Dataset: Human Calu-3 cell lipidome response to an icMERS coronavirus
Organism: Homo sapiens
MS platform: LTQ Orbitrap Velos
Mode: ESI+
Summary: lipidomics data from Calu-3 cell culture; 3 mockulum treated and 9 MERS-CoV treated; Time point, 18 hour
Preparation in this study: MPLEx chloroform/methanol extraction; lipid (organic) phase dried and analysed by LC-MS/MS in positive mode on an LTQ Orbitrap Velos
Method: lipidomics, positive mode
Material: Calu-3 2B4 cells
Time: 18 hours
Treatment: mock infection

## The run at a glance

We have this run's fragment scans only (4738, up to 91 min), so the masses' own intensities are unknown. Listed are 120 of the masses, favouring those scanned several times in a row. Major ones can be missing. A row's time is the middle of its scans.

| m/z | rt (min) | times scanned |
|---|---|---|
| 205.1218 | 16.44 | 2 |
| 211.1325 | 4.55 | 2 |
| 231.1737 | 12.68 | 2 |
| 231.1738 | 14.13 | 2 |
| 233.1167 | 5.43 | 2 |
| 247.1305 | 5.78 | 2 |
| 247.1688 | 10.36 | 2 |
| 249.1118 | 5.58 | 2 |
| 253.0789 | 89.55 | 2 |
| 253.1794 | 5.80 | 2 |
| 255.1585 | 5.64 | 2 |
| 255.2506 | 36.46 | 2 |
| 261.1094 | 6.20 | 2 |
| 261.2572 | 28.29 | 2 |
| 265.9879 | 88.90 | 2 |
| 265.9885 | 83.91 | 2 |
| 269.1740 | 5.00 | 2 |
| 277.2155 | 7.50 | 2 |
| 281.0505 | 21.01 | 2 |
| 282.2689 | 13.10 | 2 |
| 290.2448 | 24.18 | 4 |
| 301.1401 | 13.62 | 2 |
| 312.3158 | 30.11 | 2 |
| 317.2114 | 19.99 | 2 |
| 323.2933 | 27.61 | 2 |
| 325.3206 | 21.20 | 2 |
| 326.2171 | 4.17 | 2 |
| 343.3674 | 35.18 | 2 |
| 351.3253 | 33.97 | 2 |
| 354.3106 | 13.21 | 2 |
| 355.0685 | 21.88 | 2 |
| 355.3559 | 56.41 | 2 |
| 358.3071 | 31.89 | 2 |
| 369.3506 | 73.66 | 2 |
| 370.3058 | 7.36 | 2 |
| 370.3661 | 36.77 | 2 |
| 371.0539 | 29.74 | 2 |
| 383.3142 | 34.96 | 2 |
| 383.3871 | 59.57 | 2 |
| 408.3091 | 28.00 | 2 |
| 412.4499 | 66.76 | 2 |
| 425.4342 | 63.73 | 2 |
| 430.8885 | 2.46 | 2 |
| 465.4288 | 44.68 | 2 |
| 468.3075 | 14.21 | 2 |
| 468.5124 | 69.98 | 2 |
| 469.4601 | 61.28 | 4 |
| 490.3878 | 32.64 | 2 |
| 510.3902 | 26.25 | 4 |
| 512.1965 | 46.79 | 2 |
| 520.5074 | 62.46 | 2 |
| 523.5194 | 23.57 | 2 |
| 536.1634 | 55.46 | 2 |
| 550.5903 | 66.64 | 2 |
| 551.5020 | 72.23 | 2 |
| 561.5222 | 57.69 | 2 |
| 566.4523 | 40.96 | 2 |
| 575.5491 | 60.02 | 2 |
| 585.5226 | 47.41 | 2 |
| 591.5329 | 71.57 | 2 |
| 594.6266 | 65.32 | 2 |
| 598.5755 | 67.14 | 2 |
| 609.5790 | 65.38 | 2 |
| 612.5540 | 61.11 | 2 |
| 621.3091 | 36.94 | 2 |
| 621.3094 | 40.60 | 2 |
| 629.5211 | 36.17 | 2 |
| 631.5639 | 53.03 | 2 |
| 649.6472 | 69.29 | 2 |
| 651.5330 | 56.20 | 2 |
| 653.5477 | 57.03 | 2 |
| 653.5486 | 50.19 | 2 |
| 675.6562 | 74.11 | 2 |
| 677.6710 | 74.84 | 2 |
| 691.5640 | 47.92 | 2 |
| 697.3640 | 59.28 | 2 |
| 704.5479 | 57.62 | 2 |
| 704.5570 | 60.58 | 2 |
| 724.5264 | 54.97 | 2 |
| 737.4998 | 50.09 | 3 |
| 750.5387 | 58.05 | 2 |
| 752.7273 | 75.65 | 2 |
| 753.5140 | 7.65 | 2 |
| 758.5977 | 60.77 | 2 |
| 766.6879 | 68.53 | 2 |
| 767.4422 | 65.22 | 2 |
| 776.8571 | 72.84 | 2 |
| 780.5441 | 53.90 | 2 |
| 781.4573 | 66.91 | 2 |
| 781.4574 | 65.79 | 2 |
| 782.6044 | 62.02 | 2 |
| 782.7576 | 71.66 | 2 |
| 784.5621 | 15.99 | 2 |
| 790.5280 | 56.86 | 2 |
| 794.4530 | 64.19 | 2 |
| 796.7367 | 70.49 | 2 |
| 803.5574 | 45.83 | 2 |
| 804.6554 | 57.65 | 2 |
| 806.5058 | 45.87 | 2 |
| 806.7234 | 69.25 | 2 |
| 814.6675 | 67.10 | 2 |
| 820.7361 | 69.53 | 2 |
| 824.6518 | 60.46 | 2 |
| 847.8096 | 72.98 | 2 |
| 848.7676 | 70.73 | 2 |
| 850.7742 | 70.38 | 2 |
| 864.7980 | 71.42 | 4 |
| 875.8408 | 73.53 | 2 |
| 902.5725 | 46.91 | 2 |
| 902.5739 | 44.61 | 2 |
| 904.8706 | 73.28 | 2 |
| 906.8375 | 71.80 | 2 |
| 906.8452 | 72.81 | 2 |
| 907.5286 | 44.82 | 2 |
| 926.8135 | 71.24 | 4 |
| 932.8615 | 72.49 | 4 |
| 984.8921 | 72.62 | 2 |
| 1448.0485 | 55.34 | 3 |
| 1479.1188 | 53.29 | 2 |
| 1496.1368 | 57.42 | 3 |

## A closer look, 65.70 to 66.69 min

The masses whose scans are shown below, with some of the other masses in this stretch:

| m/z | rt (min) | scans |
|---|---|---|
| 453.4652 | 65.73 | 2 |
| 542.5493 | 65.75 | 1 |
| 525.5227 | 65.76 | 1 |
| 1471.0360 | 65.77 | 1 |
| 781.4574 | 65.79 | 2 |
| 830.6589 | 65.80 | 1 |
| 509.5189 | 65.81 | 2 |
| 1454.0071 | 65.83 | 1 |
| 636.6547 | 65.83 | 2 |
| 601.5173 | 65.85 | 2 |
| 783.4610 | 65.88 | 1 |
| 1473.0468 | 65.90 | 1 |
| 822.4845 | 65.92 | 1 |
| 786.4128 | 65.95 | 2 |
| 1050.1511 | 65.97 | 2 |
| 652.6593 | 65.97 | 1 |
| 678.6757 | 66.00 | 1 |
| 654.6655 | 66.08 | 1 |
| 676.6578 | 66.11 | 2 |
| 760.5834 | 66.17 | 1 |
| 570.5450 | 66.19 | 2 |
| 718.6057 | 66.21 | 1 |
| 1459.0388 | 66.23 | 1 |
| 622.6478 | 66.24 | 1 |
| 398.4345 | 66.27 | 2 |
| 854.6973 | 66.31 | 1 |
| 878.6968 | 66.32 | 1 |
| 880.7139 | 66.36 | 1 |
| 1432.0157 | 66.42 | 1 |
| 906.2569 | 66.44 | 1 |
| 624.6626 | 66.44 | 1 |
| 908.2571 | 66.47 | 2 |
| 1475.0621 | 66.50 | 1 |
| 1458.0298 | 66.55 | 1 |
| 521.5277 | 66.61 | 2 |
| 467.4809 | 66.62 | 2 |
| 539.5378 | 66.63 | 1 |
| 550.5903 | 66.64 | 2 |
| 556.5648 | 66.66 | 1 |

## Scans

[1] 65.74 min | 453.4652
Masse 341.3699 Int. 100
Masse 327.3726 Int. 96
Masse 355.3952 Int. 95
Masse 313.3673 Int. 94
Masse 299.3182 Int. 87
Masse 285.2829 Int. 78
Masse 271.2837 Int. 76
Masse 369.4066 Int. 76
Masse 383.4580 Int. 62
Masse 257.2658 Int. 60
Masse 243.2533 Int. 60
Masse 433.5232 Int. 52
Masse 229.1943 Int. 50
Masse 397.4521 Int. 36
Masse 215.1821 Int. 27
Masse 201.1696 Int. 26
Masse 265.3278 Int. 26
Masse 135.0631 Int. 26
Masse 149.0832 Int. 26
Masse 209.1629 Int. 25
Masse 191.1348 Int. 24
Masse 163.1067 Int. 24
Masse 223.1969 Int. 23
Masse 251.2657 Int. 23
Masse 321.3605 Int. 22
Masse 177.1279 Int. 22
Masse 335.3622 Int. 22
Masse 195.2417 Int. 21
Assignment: Ion formula probably C30H61O2+. Much of the strong signal is not assigned to this ion.

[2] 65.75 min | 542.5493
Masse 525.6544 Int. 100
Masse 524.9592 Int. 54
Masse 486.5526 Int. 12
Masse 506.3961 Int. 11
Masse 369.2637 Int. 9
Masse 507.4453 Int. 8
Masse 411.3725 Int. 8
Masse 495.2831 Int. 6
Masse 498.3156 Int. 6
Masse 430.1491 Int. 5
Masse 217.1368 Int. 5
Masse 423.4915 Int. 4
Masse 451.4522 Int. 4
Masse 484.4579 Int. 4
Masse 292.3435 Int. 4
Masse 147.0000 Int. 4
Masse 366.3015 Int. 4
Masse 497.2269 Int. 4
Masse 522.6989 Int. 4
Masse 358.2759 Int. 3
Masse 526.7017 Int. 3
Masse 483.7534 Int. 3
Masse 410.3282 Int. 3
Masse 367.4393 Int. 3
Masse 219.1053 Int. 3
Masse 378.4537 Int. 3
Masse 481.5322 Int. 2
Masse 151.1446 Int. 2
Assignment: Ion formula probably C34H72NO3+. This scan alone may not settle the call. Much of the strong signal is not assigned to this ion.

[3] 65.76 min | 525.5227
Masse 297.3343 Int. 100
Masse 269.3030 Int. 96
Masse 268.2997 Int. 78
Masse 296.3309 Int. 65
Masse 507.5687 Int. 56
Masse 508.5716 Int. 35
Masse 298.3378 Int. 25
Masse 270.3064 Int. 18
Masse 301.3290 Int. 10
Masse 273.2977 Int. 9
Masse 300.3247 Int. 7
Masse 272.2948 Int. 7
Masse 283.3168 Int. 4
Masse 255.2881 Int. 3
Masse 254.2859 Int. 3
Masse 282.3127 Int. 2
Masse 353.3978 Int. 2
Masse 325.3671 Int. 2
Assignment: Ion formula probably C34H69O3+. This ion alone may not settle the call.

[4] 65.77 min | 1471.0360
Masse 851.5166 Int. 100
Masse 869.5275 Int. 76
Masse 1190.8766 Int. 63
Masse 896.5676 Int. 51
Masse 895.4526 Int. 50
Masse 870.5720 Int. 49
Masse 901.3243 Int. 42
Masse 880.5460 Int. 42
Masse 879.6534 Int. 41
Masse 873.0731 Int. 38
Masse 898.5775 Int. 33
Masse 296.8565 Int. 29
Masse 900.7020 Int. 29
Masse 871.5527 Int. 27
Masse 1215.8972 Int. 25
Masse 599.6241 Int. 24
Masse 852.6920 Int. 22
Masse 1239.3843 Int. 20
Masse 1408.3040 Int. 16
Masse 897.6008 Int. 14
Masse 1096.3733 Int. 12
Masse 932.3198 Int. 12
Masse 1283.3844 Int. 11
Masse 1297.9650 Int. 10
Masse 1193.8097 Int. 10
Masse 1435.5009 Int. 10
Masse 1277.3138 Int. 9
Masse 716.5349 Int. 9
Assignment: Ion formula probably C81H150NO17P2+. Much of the strong signal is not assigned to this ion.

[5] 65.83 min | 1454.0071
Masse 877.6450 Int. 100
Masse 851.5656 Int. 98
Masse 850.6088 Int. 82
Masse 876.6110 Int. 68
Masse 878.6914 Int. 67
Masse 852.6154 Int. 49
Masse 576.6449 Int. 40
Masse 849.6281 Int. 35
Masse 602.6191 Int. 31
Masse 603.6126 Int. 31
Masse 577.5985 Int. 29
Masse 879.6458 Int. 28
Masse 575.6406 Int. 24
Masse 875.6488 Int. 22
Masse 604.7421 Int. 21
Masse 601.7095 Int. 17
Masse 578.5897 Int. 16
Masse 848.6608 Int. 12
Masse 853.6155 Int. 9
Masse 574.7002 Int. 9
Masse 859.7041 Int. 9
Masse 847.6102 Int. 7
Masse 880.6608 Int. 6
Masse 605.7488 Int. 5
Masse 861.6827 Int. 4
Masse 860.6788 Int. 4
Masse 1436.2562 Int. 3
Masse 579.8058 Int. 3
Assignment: Ion formula probably C81H147O17P2+. This ion alone may not settle the call. Much of the strong signal is not assigned to this ion.

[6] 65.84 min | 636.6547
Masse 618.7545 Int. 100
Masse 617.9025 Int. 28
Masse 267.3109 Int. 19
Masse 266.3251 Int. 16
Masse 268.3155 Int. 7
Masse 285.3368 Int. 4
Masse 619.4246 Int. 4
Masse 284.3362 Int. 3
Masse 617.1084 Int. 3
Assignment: Likely inorganic or metal-containing ion. This scan alone may not settle the call.

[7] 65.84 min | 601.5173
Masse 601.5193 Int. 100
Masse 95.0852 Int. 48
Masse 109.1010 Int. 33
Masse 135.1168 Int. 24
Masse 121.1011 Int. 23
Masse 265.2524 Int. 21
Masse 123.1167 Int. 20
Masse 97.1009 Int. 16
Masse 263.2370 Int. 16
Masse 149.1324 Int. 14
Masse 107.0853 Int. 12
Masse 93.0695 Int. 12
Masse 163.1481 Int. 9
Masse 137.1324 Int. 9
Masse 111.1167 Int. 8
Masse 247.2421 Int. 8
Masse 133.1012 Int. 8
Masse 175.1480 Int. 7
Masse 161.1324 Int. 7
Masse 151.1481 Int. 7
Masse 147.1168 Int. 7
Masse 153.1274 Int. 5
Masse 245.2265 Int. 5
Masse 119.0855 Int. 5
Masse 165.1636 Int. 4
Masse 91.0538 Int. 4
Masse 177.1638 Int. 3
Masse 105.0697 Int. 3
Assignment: Likely formula C39H70O5 ([M+H-H2O]+, ion C39H69O4+).
Annotated peaks:
91.0538: C7H7+
93.0695: C7H9+
95.0852: C7H11+
97.1009: C7H13+
105.0697: C8H9+
107.0853: C8H11+
109.1010: C8H13+
111.1167: C8H15+
119.0855: C9H11+
121.1011: C9H13+
123.1167: C9H15+
133.1012: C10H13+
135.1168: C10H15+
137.1324: C10H17+
147.1168: C11H15+
149.1324: C11H17+
151.1481: C11H19+
153.1274: C10H17O+
161.1324: C12H17+
163.1481: C12H19+
165.1636: C12H21+
175.1480: C13H19+
177.1638: C13H21+
245.2265: C18H29+
247.2421: C18H31+
263.2370: C18H31O+
265.2524: C18H33O+
601.5193: C39H69O4+ (precursor)

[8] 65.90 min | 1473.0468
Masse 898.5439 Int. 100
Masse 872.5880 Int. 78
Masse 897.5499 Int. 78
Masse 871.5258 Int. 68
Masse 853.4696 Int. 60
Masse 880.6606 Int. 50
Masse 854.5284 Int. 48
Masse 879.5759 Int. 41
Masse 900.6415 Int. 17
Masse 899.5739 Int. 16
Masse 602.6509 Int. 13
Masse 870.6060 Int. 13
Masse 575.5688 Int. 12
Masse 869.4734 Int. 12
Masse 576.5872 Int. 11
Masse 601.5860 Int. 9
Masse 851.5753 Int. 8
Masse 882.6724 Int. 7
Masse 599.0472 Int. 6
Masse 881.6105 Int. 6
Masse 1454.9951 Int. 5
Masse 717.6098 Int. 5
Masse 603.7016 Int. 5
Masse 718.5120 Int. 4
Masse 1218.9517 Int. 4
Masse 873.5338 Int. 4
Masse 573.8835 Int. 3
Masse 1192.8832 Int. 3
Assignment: Ion formula probably C81H152NO17P2+. This scan alone may not settle the call. Much of the strong signal is not assigned to this ion.

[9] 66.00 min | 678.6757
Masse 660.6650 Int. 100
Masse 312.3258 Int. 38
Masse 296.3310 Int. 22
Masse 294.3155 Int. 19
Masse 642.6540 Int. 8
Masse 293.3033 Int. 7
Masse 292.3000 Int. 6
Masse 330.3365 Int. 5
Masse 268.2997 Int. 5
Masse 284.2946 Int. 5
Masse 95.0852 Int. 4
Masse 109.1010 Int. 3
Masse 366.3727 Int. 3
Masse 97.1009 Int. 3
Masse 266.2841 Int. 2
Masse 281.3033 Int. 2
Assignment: A weak lead: Cer 44:1;O2, C44H87NO3, [M+H]+.
Annotated peaks:
268.2997: C18H38N+
284.2946: C18H38NO+
292.3000: C20H38N+
294.3155: C20H40N+
296.3310: C20H42N+
312.3258: C20H42NO+
330.3365: C20H44NO2+
642.6540: C44H84NO+ (2 H2O lost)
660.6650: C44H86NO2+ (H2O lost)

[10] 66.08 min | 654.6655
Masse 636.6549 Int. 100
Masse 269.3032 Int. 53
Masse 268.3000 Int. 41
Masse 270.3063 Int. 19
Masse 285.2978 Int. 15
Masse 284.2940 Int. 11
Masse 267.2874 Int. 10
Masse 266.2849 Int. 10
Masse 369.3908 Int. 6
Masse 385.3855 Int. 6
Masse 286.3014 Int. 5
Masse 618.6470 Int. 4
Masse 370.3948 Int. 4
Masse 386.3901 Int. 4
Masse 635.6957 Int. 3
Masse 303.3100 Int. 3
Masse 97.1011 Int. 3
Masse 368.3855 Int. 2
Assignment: Ion formula probably C42H86NO3+. The selected precursor is its M+2 isotope peak.

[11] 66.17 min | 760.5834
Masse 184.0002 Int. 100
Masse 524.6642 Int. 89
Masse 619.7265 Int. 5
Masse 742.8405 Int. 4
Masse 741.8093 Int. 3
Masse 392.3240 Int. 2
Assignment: Likely the lipid PC 34:1 (C42H82NO8P, [M+H]+).
Annotated peaks:
184.0002: C3H7NO6P+

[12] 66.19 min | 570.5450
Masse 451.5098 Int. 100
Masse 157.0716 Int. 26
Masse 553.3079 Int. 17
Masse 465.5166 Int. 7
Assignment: Composition C35H72NO4+; not identified further. This scan alone may not settle the call.

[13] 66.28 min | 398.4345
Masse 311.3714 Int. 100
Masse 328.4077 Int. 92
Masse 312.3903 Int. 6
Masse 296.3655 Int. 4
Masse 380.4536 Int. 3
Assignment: Composition C26H56NO+; not identified further. This scan alone may not settle the call. Much of the strong signal is not assigned to this ion.

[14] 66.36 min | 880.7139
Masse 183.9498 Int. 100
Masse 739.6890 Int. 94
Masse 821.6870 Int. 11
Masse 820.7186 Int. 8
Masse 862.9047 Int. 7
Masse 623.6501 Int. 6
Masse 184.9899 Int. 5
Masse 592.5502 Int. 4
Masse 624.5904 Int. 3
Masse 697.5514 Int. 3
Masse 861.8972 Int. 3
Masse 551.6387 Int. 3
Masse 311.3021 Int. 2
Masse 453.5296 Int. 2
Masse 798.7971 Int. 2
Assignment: Ion formula probably C52H99NO7P+.

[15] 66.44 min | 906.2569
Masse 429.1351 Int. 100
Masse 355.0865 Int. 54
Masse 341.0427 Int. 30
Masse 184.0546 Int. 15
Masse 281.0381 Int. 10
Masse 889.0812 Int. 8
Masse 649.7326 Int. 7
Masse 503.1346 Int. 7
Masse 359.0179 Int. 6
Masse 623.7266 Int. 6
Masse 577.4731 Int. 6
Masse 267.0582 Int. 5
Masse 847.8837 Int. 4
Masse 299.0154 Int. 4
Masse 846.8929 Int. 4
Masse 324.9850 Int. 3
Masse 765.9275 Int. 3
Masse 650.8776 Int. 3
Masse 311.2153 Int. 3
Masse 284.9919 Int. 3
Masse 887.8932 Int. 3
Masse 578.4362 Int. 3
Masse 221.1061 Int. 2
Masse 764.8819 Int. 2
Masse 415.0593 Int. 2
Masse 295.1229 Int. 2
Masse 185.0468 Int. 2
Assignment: Likely siloxane background ion. This scan alone may not settle the call.

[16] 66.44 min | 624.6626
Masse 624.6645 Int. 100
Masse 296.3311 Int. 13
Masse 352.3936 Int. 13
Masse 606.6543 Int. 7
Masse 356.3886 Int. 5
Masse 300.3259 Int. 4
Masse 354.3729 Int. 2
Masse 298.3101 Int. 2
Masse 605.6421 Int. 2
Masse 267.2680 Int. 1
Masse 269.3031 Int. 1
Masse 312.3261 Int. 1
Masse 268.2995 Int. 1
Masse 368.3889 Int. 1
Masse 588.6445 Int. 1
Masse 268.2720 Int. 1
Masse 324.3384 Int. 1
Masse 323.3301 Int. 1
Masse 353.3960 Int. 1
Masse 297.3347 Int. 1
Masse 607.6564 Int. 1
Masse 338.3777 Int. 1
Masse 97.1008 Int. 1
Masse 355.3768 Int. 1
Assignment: Level 4: C41H85NO2 | [M+H]+.
Annotated peaks:
97.1008: C7H13+
267.2680: C18H35O+
268.2995: C18H38N+
296.3311: C20H42N+
298.3101: C19H40NO+
300.3259: C19H42NO+
312.3261: C20H42NO+
323.3301: C22H43O+
338.3777: C23H48N+
352.3936: C24H50N+
354.3729: C23H48NO+
356.3886: C23H50NO+
368.3889: C24H50NO+
588.6445: C41H82N+ (2 H2O lost)
606.6543: C41H84NO+ (H2O lost)
624.6645: C41H86NO2+ (precursor)

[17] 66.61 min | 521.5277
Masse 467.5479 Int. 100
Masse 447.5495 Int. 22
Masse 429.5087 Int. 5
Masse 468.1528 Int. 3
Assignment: Ion formula probably C35H69O2+. This ion alone may not settle the call. Much of the strong signal is not assigned to this ion.

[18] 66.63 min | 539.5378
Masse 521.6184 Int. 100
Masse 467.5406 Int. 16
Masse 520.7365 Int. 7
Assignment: Likely inorganic or metal-containing ion.

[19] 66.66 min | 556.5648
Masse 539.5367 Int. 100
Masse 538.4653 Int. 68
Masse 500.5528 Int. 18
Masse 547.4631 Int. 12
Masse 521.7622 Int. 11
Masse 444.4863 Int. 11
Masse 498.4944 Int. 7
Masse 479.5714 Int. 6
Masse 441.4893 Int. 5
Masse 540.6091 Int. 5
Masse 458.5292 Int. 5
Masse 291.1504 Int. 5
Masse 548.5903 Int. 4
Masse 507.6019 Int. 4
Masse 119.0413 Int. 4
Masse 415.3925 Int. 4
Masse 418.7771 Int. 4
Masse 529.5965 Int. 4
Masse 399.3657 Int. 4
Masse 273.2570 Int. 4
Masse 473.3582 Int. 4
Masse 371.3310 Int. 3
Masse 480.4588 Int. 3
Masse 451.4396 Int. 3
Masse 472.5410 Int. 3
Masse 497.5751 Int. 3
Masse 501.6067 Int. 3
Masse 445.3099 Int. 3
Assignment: Ion formula probably C35H74NO3+.

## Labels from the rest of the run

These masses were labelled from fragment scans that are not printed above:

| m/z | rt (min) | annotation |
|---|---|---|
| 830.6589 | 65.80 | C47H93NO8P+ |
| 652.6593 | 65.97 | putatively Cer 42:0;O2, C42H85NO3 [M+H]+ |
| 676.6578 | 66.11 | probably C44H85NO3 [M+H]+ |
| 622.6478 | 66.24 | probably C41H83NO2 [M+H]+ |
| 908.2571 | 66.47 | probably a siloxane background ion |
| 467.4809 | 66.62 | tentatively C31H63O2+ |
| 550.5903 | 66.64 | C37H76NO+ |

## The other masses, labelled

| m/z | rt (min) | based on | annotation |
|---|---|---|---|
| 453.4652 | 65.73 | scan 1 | tentatively C30H61O2+ (the spectrum may be mixed) |
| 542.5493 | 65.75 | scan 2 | tentatively C34H72NO3+ (the spectrum may be mixed) |
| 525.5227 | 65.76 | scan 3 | tentatively C34H69O3+ |
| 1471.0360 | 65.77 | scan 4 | tentatively C81H150NO17P2+ (the spectrum may be mixed) |
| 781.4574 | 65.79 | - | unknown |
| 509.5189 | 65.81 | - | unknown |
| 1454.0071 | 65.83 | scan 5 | tentatively C81H147O17P2+ (the spectrum may be mixed) |
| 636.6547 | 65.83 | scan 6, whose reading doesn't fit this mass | unknown |
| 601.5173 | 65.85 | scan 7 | probably C39H70O5 [M+H-H2O]+ |
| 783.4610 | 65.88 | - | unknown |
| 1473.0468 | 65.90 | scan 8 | tentatively C81H152NO17P2+ (the spectrum may be mixed) |
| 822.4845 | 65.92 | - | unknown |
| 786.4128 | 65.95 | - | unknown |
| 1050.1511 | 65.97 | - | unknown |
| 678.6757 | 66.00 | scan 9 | tentatively Cer 44:1;O2, C44H87NO3 [M+H]+ |
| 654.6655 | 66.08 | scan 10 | perhaps an isotope peak of C42H86NO3+ |
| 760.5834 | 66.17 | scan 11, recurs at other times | likely PC 34:1, C42H82NO8P [M+H]+ (perhaps background, or a peak's tail) |
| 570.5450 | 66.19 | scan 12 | probably C35H72NO4+ |
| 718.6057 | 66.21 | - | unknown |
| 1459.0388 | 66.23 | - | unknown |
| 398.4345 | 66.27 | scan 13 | probably C26H56NO+ (the spectrum may be mixed) |
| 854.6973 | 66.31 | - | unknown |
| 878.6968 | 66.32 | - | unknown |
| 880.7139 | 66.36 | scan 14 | tentatively C52H99NO7P+ |
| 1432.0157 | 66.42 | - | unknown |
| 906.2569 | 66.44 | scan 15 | probably a siloxane background ion |
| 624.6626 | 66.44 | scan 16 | probably C41H85NO2 [M+H]+ |
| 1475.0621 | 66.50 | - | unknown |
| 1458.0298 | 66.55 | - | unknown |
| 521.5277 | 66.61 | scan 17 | tentatively C35H69O2+ (the spectrum may be mixed) |
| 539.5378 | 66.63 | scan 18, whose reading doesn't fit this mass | unknown |
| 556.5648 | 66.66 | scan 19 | tentatively C35H74NO3+ |